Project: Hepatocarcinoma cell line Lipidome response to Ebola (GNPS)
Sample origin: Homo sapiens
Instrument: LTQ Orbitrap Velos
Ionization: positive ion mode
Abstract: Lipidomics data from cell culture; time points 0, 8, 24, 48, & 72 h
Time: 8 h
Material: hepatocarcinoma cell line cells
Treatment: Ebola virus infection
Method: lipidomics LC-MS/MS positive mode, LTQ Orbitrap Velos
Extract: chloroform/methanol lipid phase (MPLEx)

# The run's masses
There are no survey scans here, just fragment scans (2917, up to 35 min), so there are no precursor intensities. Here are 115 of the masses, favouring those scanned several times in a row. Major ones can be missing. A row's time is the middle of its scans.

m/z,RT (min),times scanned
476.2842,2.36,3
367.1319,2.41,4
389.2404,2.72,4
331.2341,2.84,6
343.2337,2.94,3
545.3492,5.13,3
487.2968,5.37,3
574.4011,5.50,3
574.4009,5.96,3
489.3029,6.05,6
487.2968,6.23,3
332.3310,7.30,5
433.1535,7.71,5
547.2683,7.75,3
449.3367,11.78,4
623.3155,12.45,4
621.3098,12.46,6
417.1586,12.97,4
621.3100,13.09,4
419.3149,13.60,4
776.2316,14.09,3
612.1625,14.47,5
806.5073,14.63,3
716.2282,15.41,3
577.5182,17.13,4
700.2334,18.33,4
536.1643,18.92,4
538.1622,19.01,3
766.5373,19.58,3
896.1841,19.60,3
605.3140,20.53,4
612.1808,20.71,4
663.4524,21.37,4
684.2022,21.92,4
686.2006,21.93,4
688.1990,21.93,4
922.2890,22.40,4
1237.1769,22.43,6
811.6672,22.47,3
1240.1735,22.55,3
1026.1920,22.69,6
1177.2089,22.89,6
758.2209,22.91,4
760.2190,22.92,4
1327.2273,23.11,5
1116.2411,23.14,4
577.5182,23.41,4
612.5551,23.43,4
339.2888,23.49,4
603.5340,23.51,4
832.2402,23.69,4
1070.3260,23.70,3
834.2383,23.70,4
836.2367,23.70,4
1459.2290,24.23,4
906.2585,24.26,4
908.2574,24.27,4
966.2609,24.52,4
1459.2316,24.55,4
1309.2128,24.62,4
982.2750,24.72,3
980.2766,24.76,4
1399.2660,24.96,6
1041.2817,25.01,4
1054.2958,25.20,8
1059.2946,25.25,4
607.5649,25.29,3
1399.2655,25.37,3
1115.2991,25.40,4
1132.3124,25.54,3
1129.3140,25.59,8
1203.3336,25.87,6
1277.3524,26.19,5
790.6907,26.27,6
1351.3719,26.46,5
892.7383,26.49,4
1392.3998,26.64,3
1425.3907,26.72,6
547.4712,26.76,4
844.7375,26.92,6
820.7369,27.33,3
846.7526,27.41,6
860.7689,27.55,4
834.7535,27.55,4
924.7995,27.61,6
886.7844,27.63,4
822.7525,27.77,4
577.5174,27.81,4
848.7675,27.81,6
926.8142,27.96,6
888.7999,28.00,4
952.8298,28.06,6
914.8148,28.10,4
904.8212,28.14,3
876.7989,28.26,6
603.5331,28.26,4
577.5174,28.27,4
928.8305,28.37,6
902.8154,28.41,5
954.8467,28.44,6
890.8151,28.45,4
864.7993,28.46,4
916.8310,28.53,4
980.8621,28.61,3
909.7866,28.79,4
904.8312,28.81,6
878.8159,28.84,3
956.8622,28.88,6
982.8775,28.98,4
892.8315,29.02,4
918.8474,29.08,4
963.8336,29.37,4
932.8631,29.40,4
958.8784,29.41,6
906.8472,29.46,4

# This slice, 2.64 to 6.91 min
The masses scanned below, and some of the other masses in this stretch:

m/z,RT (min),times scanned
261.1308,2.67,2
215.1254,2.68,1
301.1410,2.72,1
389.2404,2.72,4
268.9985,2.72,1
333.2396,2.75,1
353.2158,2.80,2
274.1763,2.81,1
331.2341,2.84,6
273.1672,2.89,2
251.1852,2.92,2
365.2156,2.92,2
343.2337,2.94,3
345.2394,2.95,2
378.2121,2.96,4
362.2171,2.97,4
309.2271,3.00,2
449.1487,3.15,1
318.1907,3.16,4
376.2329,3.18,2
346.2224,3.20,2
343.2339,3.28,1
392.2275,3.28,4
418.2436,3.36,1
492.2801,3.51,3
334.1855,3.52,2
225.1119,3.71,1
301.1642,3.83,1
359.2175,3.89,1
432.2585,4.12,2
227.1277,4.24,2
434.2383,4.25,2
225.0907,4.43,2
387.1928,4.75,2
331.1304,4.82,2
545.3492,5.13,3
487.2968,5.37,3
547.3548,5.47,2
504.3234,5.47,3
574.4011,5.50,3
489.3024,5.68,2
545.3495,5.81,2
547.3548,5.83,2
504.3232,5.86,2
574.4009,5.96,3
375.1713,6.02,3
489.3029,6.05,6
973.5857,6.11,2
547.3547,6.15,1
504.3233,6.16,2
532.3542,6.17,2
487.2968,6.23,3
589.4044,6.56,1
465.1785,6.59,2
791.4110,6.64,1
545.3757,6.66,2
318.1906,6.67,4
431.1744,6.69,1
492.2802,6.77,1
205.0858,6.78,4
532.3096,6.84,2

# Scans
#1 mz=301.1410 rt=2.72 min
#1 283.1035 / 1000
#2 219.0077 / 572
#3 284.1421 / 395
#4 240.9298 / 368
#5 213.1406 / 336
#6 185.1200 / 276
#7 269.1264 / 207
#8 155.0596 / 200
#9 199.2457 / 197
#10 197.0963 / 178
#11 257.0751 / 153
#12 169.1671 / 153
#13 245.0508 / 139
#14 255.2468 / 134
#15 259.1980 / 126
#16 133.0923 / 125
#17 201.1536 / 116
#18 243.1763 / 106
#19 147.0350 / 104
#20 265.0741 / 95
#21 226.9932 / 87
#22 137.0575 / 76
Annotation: Tentative composition C16H22NaO4+. This scan alone may not settle the call. Much of the strong signal is not assigned to this ion.

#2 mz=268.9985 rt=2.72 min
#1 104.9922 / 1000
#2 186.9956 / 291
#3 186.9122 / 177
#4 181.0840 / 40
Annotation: Likely salt cluster ion: C6H9O6Na4+. This scan alone may not settle the call. Confidence 0.95.

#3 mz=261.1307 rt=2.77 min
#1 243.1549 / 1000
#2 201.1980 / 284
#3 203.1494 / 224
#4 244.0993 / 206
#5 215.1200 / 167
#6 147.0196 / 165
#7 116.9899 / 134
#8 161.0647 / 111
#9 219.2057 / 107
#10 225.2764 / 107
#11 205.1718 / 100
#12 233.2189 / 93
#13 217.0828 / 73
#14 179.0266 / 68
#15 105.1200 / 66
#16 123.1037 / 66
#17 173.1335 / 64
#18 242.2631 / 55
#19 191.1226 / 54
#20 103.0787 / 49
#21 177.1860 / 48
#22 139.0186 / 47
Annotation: Tentative composition C10H22NaO6+. This ion alone may not settle the call. Much of the strong signal is not assigned to this ion.

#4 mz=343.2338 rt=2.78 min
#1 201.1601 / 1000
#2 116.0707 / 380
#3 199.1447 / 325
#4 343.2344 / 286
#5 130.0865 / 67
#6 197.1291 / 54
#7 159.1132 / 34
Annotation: Ranked ion formulas (unconfirmed): C16H31N4O4+, score 0.68. The first would be C16H30N4O4 as [M+H]+. Assuming C16H31N4O4+: fragment formulas: 201.1601 C10H21N2O2+, 199.1447 C10H19N2O2+, 197.1291 C10H17N2O2+, 130.0865 C6H12NO2+, 116.0707 C5H10NO2+. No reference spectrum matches.

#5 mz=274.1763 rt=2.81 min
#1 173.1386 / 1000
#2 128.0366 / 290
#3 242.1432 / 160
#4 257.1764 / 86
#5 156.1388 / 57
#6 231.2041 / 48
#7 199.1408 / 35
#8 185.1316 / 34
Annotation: Tentative composition C12H24N3O4+. This scan alone may not settle the call.

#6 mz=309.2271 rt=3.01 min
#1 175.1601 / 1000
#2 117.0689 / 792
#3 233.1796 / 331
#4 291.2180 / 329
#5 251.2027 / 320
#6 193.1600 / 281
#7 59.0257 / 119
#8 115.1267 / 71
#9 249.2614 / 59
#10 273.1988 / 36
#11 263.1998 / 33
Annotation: Ion formula C15H33O6+; adduct and structure open. This scan alone may not settle the call. Much of the strong signal is not assigned to this ion.

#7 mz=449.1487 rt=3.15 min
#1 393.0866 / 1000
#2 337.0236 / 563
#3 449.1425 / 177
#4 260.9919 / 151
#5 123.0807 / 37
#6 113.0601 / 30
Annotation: Losses from the precursor: C4H8 to 393.0866. Ranked ion formulas (unconfirmed): C20H25N4O6S+, score 0.23. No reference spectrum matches.

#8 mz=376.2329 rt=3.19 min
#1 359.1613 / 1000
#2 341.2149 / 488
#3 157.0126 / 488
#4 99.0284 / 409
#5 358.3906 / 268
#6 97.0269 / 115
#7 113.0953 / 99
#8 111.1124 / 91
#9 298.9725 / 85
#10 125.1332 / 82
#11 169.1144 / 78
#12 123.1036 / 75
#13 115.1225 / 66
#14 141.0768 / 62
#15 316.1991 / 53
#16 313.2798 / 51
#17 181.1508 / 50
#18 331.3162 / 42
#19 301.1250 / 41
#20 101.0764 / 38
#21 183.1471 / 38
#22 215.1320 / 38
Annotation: Small ions: 141.0768 C5H9N4O+, 125.1332 C9H17+, 115.1225 C6H15N2+. Formula: undetermined. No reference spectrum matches.

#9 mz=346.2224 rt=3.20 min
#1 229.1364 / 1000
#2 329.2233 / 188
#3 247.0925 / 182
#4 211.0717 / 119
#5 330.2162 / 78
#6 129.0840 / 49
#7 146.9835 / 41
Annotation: Ion formula C17H32NO6+; adduct and structure open. This scan alone may not settle the call. Much of the strong signal is not assigned to this ion.

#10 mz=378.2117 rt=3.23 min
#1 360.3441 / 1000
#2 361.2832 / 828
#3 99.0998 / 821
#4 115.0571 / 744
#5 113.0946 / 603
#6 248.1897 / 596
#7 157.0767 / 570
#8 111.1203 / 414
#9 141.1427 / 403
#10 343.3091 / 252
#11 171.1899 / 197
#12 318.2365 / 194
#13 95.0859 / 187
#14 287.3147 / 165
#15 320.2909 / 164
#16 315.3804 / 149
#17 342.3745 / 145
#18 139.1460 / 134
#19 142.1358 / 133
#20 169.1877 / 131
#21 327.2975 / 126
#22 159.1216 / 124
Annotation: Small ions: 157.0767 C10H9N2+, 95.0859 C7H11+. Formula: undetermined. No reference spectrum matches.

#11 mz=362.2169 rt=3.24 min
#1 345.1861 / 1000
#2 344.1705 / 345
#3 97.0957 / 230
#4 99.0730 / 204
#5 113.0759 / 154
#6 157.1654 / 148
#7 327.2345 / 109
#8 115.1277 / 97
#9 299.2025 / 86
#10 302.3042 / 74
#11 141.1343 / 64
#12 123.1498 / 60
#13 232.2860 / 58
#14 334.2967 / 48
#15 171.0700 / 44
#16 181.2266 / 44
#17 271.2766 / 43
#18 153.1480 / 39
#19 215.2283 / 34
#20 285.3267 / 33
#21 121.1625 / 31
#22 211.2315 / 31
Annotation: Ion formula C17H32NO7+; adduct and structure open. This scan alone may not settle the call. Much of the strong signal is not assigned to this ion.

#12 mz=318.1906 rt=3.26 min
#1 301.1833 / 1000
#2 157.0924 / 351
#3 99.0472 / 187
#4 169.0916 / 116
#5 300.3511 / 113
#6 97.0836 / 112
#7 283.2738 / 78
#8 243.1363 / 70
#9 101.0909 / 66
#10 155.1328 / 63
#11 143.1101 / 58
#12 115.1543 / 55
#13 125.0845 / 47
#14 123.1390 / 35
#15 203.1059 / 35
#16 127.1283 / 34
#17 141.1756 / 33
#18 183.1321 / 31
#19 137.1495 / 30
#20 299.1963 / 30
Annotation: Ion formula C15H28NO6+; adduct and structure open. This scan alone may not settle the call. Much of the strong signal is not assigned to this ion.

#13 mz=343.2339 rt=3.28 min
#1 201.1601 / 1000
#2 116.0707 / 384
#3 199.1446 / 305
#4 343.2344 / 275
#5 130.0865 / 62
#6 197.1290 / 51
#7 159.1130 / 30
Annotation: Small ions: 130.0865 C6H12NO2+, 116.0707 C5H10NO2+. Ranked ion formulas (unconfirmed): C16H31N4O4+, score 0.50. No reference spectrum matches.

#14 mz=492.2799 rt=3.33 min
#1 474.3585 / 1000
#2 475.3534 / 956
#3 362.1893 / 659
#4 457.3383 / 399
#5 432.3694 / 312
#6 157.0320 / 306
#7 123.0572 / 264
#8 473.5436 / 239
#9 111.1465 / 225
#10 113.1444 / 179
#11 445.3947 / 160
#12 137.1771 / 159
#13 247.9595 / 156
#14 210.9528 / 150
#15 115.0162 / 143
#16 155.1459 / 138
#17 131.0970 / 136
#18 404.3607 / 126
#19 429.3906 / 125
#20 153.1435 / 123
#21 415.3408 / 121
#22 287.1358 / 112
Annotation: Ion formula C23H42NO10+; adduct and structure open. This scan alone may not settle the call. Much of the strong signal is not assigned to this ion.

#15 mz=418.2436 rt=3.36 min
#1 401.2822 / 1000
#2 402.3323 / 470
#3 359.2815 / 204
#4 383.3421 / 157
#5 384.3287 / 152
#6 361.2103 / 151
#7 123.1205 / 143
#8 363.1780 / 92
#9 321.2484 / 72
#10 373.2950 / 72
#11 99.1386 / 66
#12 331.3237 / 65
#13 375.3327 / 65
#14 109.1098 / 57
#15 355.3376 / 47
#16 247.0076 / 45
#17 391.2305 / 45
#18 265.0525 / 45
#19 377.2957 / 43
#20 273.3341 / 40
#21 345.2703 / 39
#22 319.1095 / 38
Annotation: Tentative composition C20H36NO8+. This scan alone may not settle the call. Much of the strong signal is not assigned to this ion.

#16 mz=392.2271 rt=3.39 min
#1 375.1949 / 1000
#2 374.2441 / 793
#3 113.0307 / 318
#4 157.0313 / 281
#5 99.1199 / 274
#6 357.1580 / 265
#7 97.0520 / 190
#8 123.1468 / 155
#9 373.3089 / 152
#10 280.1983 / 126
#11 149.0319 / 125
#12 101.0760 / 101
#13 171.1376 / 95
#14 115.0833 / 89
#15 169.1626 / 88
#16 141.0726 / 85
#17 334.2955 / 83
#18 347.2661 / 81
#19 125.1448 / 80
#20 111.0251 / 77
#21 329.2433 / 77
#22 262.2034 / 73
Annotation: Tentative composition C18H34NO8+. This scan alone may not settle the call. Much of the strong signal is not assigned to this ion.

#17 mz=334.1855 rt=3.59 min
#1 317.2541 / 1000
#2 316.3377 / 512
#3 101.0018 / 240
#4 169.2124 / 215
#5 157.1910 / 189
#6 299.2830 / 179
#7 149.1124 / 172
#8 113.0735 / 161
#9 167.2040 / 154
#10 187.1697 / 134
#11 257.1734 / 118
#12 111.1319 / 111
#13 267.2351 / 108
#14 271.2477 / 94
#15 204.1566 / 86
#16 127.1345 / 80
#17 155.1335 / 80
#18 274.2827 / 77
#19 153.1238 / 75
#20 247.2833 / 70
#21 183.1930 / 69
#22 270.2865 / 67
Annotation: Ion formula C15H28NO7+; adduct and structure open. This scan alone may not settle the call. Much of the strong signal is not assigned to this ion.

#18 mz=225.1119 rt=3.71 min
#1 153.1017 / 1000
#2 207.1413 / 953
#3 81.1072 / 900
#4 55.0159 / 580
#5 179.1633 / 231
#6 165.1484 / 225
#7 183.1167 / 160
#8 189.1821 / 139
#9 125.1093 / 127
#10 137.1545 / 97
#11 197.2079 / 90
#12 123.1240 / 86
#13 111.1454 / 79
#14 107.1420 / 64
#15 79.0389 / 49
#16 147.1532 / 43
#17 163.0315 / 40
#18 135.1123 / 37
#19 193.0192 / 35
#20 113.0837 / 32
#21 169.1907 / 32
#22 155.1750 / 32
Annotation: Ion formula C12H17O4+; adduct and structure open. This scan alone may not settle the call. Much of the strong signal is not assigned to this ion.

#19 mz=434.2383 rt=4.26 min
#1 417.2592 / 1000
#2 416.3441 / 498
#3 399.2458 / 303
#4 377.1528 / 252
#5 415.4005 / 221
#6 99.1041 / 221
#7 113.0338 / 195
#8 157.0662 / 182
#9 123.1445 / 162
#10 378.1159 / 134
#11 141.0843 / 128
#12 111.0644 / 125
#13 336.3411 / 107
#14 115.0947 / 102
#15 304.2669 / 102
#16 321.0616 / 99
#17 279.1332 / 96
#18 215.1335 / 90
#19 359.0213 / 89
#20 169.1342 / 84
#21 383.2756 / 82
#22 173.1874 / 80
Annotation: Tentative composition C20H36NO9+. This scan alone may not settle the call. Much of the strong signal is not assigned to this ion.

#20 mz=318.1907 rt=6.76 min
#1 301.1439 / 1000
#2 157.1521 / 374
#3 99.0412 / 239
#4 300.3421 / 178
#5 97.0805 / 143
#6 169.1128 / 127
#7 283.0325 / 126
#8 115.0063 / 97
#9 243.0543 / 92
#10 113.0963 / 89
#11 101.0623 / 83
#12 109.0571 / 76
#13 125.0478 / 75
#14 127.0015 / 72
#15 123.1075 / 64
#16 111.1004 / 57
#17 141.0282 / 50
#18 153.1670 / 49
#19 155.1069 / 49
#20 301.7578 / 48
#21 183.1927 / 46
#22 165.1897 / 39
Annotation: Ion formula C15H28NO6+; adduct and structure open. This scan alone may not settle the call. Much of the strong signal is not assigned to this ion.

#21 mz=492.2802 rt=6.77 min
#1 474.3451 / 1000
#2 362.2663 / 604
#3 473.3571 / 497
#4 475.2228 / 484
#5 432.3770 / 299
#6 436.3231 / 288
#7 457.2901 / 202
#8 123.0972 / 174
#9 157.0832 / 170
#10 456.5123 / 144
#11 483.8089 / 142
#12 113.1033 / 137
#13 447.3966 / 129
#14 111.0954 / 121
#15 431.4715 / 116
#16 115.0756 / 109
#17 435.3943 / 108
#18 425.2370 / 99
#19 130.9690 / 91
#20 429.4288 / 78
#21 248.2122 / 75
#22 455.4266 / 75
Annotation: Tentative composition C23H42NO10+. This scan alone may not settle the call. Much of the strong signal is not assigned to this ion.

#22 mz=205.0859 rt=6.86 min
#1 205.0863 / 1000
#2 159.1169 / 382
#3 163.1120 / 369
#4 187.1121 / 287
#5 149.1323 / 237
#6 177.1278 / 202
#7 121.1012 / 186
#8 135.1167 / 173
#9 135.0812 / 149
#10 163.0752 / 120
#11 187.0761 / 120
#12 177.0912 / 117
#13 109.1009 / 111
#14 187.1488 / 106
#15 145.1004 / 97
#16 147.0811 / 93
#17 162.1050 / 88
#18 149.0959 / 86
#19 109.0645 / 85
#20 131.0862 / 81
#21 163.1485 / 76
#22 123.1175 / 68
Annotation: Tentative composition C12H13O3+. This scan alone may not settle the call.

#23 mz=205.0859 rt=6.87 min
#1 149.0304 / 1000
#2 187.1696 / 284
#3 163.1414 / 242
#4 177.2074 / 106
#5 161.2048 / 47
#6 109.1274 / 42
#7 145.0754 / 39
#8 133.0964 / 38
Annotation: Tentative composition C12H13O3+. This scan alone may not settle the call. Much of the strong signal is not assigned to this ion.

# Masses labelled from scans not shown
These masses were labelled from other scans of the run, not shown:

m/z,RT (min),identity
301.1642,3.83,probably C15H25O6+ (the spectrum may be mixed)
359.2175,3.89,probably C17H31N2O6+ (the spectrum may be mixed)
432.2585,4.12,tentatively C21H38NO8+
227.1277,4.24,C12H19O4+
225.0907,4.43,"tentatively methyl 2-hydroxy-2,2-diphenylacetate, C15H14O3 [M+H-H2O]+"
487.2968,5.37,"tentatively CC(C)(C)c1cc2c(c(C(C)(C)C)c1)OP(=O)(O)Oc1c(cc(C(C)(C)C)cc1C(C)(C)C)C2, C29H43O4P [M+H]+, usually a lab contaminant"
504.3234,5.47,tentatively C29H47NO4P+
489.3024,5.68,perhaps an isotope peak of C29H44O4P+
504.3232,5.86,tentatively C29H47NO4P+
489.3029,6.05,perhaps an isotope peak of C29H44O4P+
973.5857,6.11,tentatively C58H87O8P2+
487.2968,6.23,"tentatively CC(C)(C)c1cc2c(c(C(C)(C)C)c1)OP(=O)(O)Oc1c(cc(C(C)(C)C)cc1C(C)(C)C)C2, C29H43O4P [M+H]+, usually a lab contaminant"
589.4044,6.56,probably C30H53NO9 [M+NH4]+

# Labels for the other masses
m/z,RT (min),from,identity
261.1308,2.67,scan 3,tentatively C10H22NaO6+ (the spectrum may be mixed)
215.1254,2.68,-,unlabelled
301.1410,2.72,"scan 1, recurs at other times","tentatively C16H22NaO4+ (the spectrum may be mixed) (perhaps background, or a peak's tail)"
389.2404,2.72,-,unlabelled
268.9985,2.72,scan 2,probably a salt cluster ion
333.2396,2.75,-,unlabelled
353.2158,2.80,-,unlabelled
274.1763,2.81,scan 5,tentatively C12H24N3O4+
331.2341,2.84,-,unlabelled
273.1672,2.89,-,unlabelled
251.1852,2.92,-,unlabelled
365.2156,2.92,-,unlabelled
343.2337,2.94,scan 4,unlabelled
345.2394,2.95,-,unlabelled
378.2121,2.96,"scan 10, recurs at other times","unlabelled (perhaps background, or a peak's tail)"
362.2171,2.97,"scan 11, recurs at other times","probably C17H32NO7+ (the spectrum may be mixed) (perhaps background, or a peak's tail)"
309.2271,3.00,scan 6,probably C15H33O6+ (the spectrum may be mixed)
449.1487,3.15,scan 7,unlabelled
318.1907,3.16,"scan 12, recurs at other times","probably C15H28NO6+ (the spectrum may be mixed) (perhaps background, or a peak's tail)"
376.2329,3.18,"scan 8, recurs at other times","unlabelled (perhaps background, or a peak's tail)"
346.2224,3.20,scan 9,probably C17H32NO6+ (the spectrum may be mixed)
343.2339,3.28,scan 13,unlabelled
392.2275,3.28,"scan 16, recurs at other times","tentatively C18H34NO8+ (the spectrum may be mixed) (perhaps background, or a peak's tail)"
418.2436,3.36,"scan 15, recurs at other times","tentatively C20H36NO8+ (the spectrum may be mixed) (perhaps background, or a peak's tail)"
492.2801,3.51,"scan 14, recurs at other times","probably C23H42NO10+ (the spectrum may be mixed) (perhaps background, or a peak's tail)"
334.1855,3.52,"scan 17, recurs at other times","probably C15H28NO7+ (the spectrum may be mixed) (perhaps background, or a peak's tail)"
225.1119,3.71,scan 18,probably C12H17O4+ (the spectrum may be mixed)
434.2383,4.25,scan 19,tentatively C20H36NO9+ (the spectrum may be mixed)
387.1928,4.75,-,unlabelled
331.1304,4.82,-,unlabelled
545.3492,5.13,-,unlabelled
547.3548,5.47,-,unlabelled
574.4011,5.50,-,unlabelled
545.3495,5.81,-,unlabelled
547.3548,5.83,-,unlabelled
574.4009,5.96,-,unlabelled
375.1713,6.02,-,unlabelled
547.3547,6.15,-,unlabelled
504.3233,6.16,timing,"probably [M+NH4]+ of the molecule that gives 487.2968 (C29H43O4P), usually a lab contaminant"
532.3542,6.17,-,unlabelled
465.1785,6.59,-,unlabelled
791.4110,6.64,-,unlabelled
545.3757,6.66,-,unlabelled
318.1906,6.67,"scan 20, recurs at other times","probably C15H28NO6+ (the spectrum may be mixed) (perhaps background, or a peak's tail)"
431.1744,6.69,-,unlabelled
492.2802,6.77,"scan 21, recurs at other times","tentatively C23H42NO10+ (the spectrum may be mixed) (perhaps background, or a peak's tail)"
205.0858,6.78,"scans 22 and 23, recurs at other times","tentatively C12H13O3+ (perhaps background, or a peak's tail)"
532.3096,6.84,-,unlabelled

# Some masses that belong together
- At 6.23 min, 2 masses probably come from one molecule, tentatively CC(C)(C)c1cc2c(c(C(C)(C)C)c1)OP(=O)(O)Oc1c(cc(C(C)(C)C)cc1C(C)(C)C)C2 (C29H43O4P), usually a lab contaminant: 487.2968 [M+H]+ and 504.3233 [M+NH4]+.